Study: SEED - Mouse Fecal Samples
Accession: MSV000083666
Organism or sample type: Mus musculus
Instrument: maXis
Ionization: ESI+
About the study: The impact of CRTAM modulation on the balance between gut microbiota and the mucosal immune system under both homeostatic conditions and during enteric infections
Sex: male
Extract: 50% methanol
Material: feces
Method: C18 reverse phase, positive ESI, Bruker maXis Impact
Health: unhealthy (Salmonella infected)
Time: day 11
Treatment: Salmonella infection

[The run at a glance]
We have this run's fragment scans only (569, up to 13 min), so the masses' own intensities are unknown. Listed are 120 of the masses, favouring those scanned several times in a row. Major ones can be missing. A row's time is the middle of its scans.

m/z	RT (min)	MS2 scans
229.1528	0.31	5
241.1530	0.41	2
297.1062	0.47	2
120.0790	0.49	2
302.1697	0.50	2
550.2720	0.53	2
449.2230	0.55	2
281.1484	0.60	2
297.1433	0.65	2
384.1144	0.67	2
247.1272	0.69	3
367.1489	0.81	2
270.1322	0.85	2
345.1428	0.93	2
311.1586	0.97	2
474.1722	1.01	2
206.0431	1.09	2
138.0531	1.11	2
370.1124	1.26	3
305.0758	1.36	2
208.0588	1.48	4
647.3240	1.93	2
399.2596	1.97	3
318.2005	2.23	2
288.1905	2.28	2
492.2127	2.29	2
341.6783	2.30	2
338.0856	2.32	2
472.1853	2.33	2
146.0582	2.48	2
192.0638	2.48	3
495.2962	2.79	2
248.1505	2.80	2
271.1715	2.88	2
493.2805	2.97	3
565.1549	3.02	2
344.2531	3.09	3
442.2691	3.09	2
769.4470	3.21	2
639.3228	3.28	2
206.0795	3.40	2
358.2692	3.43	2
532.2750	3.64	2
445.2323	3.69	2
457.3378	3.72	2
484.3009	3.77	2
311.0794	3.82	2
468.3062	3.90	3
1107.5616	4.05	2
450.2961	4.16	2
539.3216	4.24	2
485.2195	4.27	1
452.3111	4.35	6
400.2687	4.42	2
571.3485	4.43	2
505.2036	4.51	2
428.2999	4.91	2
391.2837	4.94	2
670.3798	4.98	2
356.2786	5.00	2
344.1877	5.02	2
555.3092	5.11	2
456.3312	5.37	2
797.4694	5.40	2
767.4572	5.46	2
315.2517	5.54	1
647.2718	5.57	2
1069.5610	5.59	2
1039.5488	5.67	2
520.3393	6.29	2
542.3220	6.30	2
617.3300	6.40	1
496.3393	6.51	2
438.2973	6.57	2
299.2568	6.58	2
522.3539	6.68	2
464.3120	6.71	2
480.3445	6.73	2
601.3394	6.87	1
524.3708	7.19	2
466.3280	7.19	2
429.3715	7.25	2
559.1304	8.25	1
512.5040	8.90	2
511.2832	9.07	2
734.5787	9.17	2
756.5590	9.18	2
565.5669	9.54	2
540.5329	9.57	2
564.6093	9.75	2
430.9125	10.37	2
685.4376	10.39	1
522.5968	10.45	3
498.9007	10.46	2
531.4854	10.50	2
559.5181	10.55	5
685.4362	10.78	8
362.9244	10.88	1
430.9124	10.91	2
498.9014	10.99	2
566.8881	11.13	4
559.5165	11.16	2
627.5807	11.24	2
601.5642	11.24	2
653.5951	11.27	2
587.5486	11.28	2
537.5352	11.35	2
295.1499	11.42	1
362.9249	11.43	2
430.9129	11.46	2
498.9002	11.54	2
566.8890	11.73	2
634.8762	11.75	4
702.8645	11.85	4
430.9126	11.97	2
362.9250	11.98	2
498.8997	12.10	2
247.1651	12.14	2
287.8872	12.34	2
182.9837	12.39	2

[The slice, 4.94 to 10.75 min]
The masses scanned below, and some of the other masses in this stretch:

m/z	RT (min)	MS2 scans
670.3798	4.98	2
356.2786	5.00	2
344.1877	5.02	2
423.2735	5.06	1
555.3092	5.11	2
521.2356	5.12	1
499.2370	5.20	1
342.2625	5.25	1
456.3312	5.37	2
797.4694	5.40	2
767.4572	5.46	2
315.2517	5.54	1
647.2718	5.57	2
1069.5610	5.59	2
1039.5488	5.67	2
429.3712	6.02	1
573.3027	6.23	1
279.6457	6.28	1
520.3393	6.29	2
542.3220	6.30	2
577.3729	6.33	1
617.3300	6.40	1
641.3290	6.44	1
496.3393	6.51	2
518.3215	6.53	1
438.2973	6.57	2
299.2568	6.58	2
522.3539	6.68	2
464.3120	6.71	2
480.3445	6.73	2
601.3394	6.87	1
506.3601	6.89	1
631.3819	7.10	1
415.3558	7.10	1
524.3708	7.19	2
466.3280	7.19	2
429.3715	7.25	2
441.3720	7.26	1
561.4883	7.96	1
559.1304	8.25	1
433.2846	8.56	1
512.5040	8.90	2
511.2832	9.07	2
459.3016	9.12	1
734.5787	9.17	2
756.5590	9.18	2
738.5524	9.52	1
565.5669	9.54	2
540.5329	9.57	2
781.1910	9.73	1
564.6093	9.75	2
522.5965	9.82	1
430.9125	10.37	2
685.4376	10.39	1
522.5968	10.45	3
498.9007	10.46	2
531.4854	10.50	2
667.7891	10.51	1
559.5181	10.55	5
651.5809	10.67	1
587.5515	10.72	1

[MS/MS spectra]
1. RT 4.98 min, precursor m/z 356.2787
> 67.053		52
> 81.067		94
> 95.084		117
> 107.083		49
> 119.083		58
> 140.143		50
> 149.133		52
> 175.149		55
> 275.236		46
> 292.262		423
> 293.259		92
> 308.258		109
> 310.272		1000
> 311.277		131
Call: Likely formula C20H37NO4 ([M+H]+, ion C20H38NO4+).
Peak assignments:
  310.272 C19H36NO2+ loss of CH2O2
  308.258 C19H34NO2+ loss of CH4O2
  292.262 C19H34NO+ loss of CH2O2 + H2O
  275.236 C19H31O+
  140.143 C9H18N+
  119.083 C9H11+
  95.084 C7H11+
  67.053 C5H7+
Candidates for C20H37NO4 [M+H]+, with the chance of each:
  NC(CCCCCCCCC=CCCCCCCCC(=O)O)C(=O)O (in silico) 0.15
  18-(carboxymethylamino)octadec-9-enoic acid, O=C(O)CCCCCCCC=CCCCCCCCCNCC(=O)O 0.11
  not listed 0.74

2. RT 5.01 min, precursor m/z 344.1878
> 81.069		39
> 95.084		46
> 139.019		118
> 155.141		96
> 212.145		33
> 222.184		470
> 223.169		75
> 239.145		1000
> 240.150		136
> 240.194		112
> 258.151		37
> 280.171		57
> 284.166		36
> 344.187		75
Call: Best ion formula, uncertain: C17H30NO4S+.
Peak assignments:
  344.187 C17H30NO4S+ (precursor)
  280.171 C16H26NOS+ loss of CH2O2 + H2O
  240.194 C14H26NO2+ loss of C3H4O2S
  239.145 C14H23OS+ loss of C3H7NO3
  223.169 C14H23O2+ loss of C3H7NO2S
  222.184 C14H24NO+ loss of C3H6O3S
  155.141 C10H19O+ loss of C7H11NO3S
  139.019 C7H7OS+
  95.084 C7H11+

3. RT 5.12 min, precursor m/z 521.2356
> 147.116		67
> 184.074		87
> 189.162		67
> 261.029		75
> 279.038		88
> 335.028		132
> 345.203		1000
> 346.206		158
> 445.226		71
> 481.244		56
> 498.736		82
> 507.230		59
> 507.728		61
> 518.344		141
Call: Likely formula C25H38O10 ([M+Na]+, ion C25H38NaO10+). This scan alone may not settle the call.
Peak assignments:
  189.162 C14H21+
  147.116 C11H15+

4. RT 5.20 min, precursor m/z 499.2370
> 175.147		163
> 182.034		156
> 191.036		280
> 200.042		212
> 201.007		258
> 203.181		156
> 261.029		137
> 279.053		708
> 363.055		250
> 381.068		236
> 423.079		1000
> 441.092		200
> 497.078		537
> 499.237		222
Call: Formula: undetermined. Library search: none.

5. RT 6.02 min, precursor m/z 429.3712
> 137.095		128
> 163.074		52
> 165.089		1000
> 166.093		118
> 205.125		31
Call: Likely formula C29H48O2 ([M+H]+, ion C29H49O2+). Class: Prenol lipids.
Peak assignments:
  165.089 C10H13O2+
  163.074 C10H11O2+
  137.095 C9H13O+
Candidates for C29H48O2 [M+H]+, with the chance of each:
  Cc1c(C)c2c(c(C)c1O)CCC(C)(C=CCC(C)CCCC(C)CCCC(C)C)O2 0.19
  Cc1c(C)c2c(c(C)c1O)CCC(C)(CCCC(C)CCCC(C)CCC1CC1C)O2 0.05
  C=C(C)C(CCC(C)CCCC(C)C)CCC1(C)CCc2c(C)c(O)c(C)c(C)c2O1 0.04
  CCCCCCCCCCCCCC=CCC1(C)CCc2c(C)c(O)c(C)c(C)c2O1 0.03
  not listed 0.69

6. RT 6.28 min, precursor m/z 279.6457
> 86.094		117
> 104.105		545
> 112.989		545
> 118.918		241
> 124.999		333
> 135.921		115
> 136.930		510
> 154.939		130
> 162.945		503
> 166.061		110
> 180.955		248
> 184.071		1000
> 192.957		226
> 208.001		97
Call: Formula: undetermined. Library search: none.

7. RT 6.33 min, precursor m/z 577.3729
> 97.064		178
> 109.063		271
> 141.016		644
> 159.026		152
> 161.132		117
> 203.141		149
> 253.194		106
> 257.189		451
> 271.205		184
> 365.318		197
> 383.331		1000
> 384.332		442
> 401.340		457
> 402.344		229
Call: Best ion formula, uncertain: C33H53O8+.
Peak assignments:
  401.340 C27H45O2+ loss of C6H8O6
  365.318 C27H41+
  271.205 C19H27O+
  257.189 C18H25O+
  253.194 C19H25+
  203.141 C14H19O+
  161.132 C12H17+
  159.026 C6H7O5+
  141.016 C6H5O4+
  109.063 C7H9O+
  97.064 C6H9O+

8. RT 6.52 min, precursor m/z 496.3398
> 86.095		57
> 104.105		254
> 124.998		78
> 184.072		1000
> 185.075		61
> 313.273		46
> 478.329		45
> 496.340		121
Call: Fragments are those of a lysophosphatidylcholine. Mass fits LPC 16:0, C24H50NO7P, as [M+H]+. The spectrum gives chain length, not branching or attachment site.
Peak assignments:
  496.340 C24H51NO7P+ (precursor)
  478.329 C24H49NO6P+ loss of H2O
  184.072 C5H15NO4P+
  124.998 C2H6O4P+
  104.105 C5H14NO+
  86.095 C5H12N+

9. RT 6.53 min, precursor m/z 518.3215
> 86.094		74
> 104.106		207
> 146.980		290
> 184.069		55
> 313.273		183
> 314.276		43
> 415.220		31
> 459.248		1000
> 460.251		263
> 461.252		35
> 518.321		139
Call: Comes out with scan 8, and together they fit one molecule, C24H50NO7P, as [M+H]+ there and [M+Na]+ here. So this ion is probably C24H50NNaO7P+.

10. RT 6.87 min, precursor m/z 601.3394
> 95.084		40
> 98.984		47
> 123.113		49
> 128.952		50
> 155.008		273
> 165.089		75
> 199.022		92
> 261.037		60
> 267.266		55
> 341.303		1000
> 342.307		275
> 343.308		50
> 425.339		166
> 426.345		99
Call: Probably LPI 18:0, C27H53O12P, as [M+H]+.
Peak assignments:
  425.339 C22H50O5P+ loss of C5H4O7
  341.303 C21H41O3+
  267.266 C18H35O+
  261.037 C13H9O6+
  199.022 C8H7O6+
  165.089 C10H13O2+
  155.008 C3H8O5P+
  98.984 H4O4P+

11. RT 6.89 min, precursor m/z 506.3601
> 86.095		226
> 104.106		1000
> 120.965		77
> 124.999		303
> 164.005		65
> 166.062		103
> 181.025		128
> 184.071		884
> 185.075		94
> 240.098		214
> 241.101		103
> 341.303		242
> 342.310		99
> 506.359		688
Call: Tentatively the lipid LPC O-18:2 (C26H52NO6P, [M+H]+).
Peak assignments:
  506.359 C26H53NO6P+ (precursor)
  342.310 C24H40N+
  341.303 C21H41O3+ loss of C5H12NO3P
  184.071 C5H15NO4P+
  181.025 C5H10O5P+
  166.062 C5H13NO3P+
  124.999 C2H6O4P+
  104.106 C5H14NO+
  86.095 C5H12N+

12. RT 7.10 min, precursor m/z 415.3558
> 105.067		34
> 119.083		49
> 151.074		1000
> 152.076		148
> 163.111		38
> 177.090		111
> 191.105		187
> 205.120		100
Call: Likely formula C28H46O2 ([M+H]+, ion C28H47O2+).
Peak assignments:
  205.120 C13H17O2+
  191.105 C12H15O2+
  177.090 C11H13O2+
  151.074 C9H11O2+
  119.083 C9H11+
Candidates for C28H46O2 [M+H]+, with the chance of each:
  CC(C)=CCCC(C)CCCC(C)CCCC1(C)CCc2cc(O)c(C)c(C)c2O1 0.24
  CC(C)=CCCC(C)CCCC(C)CCCC1(C)CCc2c(C)c(O)cc(C)c2O1 0.13
  not listed 0.63

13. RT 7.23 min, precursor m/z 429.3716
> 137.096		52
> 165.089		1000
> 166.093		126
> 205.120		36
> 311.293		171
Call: Likely formula C29H48O2 ([M+H]+, ion C29H49O2+).
Peak assignments:
  311.293 C20H39O2+ loss of C9H10
  165.089 C10H13O2+
  137.096 C9H13O+
Candidates for C29H48O2 [M+H]+, with the chance of each:
  Cc1c(C)c2c(c(C)c1O)CCC(C)(C=CCC(C)CCCC(C)CCCC(C)C)O2 0.19
  Cc1c(C)c2c(c(C)c1O)CCC(C)(CCCC(C)CCCC(C)CCC1CC1C)O2 0.05
  C=C(C)C(CCC(C)CCCC(C)C)CCC1(C)CCc2c(C)c(O)c(C)c(C)c2O1 0.04
  CCCCCCCCCCCCCC=CCC1(C)CCc2c(C)c(O)c(C)c(C)c2O1 0.03
  not listed 0.69

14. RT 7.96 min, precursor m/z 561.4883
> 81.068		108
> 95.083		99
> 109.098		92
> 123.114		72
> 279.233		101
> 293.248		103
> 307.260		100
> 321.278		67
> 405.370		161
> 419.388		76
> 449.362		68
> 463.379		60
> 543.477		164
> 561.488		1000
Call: Best ion formula, uncertain: C36H65O4+.
Peak assignments:
  561.488 C36H65O4+ (precursor)
  449.362 C28H49O4+ loss of C8H16
  405.370 C27H49O2+ loss of C9H16O2
  321.278 C21H37O2+
  307.260 C20H35O2+
  95.083 C7H11+
  81.068 C6H9+

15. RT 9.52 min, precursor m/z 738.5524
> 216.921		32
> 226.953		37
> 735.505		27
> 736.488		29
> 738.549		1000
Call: Best ion formula, uncertain: C40H77NNaO9+. This scan alone may not settle the call.

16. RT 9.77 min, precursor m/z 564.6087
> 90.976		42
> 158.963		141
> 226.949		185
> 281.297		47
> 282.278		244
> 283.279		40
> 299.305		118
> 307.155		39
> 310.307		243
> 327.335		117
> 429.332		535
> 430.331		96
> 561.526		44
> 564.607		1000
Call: Likely inorganic or metal-containing ion. This scan alone may not settle the call.

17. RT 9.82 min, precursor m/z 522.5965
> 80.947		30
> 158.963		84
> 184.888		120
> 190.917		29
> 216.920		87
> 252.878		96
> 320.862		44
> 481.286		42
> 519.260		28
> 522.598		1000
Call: Likely inorganic or metal-containing ion.

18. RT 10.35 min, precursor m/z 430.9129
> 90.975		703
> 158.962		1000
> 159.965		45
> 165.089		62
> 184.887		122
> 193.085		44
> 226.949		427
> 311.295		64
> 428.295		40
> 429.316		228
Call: Likely salt cluster ion.

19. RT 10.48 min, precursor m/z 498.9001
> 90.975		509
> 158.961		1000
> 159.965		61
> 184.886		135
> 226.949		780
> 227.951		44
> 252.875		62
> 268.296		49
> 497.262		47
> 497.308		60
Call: Likely salt cluster ion.

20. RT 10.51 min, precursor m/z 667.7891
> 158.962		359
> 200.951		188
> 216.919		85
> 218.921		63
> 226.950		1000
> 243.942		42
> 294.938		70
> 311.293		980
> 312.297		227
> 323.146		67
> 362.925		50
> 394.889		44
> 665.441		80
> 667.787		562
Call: Likely inorganic or metal-containing ion.

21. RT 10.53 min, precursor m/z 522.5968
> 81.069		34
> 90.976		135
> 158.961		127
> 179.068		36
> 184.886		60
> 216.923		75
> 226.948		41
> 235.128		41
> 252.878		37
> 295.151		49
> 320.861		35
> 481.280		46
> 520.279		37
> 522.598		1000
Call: Likely inorganic or metal-containing ion.

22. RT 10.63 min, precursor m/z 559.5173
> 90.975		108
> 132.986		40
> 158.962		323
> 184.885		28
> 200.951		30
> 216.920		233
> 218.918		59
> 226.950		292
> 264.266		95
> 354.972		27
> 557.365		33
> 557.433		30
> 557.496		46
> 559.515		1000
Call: Likely inorganic or metal-containing ion.

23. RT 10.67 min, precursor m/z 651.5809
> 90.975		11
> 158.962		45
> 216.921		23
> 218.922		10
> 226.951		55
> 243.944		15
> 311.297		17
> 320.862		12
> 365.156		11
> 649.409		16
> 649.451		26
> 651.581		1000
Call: Likely inorganic or metal-containing ion.

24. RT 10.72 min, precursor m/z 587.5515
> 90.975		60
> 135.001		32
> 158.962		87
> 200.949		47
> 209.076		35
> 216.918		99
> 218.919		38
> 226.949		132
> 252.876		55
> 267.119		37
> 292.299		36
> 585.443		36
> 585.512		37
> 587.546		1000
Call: Likely inorganic or metal-containing ion.

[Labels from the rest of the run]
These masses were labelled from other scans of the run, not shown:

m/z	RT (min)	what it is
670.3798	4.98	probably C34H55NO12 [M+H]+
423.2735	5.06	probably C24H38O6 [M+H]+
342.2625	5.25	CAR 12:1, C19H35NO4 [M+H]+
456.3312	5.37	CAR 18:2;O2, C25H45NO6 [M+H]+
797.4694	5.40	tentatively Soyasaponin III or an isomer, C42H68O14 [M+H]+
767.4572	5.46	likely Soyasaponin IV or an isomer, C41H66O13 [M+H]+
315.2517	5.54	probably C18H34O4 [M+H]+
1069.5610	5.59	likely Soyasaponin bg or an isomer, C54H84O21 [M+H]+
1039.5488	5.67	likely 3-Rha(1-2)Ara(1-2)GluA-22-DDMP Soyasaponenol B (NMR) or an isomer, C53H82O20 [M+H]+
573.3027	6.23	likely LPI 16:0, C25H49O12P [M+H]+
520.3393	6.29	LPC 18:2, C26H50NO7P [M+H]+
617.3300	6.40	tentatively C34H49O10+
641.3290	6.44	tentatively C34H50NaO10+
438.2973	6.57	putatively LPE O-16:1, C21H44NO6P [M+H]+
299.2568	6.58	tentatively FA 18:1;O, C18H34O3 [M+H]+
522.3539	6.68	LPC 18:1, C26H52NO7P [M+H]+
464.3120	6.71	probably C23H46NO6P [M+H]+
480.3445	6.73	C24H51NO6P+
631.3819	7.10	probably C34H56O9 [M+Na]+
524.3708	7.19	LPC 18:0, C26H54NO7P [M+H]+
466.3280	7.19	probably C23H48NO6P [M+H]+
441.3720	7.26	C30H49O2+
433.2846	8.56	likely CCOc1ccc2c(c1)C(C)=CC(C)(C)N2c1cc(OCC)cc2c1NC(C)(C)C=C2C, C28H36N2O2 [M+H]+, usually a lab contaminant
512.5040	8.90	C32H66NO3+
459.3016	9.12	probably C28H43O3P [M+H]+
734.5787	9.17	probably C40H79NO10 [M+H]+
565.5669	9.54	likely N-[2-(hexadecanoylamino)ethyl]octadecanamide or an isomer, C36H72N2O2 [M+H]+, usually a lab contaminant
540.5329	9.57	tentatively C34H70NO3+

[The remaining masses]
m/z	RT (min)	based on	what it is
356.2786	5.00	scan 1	probably C20H37NO4 [M+H]+
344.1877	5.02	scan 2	tentatively C17H30NO4S+
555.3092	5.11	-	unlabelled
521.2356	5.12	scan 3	probably C25H38O10 [M+Na]+
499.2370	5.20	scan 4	unlabelled
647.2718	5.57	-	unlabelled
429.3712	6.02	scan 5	probably C29H48O2 [M+H]+
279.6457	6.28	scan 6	unlabelled
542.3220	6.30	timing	probably [M+Na]+ of the molecule that gives 520.3393 (LPC 18:2)
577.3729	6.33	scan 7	tentatively C33H53O8+
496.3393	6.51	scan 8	LPC 16:0, C24H50NO7P [M+H]+
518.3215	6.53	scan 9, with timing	probably [M+Na]+ of the molecule that gives 496.3393 (LPC 16:0)
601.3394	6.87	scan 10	likely LPI 18:0, C27H53O12P [M+H]+
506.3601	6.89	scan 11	tentatively LPC O-18:2, C26H52NO6P [M+H]+
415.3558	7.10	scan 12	probably C28H46O2 [M+H]+
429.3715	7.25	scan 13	probably C29H48O2 [M+H]+
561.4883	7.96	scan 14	tentatively C36H65O4+
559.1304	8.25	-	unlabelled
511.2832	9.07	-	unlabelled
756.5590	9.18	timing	probably [M+Na]+ of the molecule that gives 734.5787 (C40H79NO10)
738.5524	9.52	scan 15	tentatively C40H77NNaO9+
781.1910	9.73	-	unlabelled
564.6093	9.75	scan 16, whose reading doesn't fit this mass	unlabelled
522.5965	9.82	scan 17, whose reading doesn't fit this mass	unlabelled
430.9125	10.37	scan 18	probably a salt cluster ion
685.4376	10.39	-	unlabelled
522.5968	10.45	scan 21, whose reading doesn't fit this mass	unlabelled
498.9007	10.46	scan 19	probably a salt cluster ion
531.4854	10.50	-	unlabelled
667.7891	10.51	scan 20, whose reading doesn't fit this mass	unlabelled
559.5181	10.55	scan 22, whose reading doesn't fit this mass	unlabelled
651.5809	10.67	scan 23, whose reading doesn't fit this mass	unlabelled
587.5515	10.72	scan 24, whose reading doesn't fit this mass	unlabelled

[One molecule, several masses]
- At 6.29 min, 2 masses probably come from one molecule, LPC 18:2 (C26H50NO7P): 520.3393 [M+H]+ and 542.3220 [M+Na]+.
- At 6.51 min, 2 masses probably come from one molecule, LPC 16:0 (C24H50NO7P): 496.3393 [M+H]+ and 518.3215 [M+Na]+.
- At 9.17 min, 2 masses probably come from one molecule, C40H79NO10: 734.5787 [M+H]+ and 756.5590 [M+Na]+.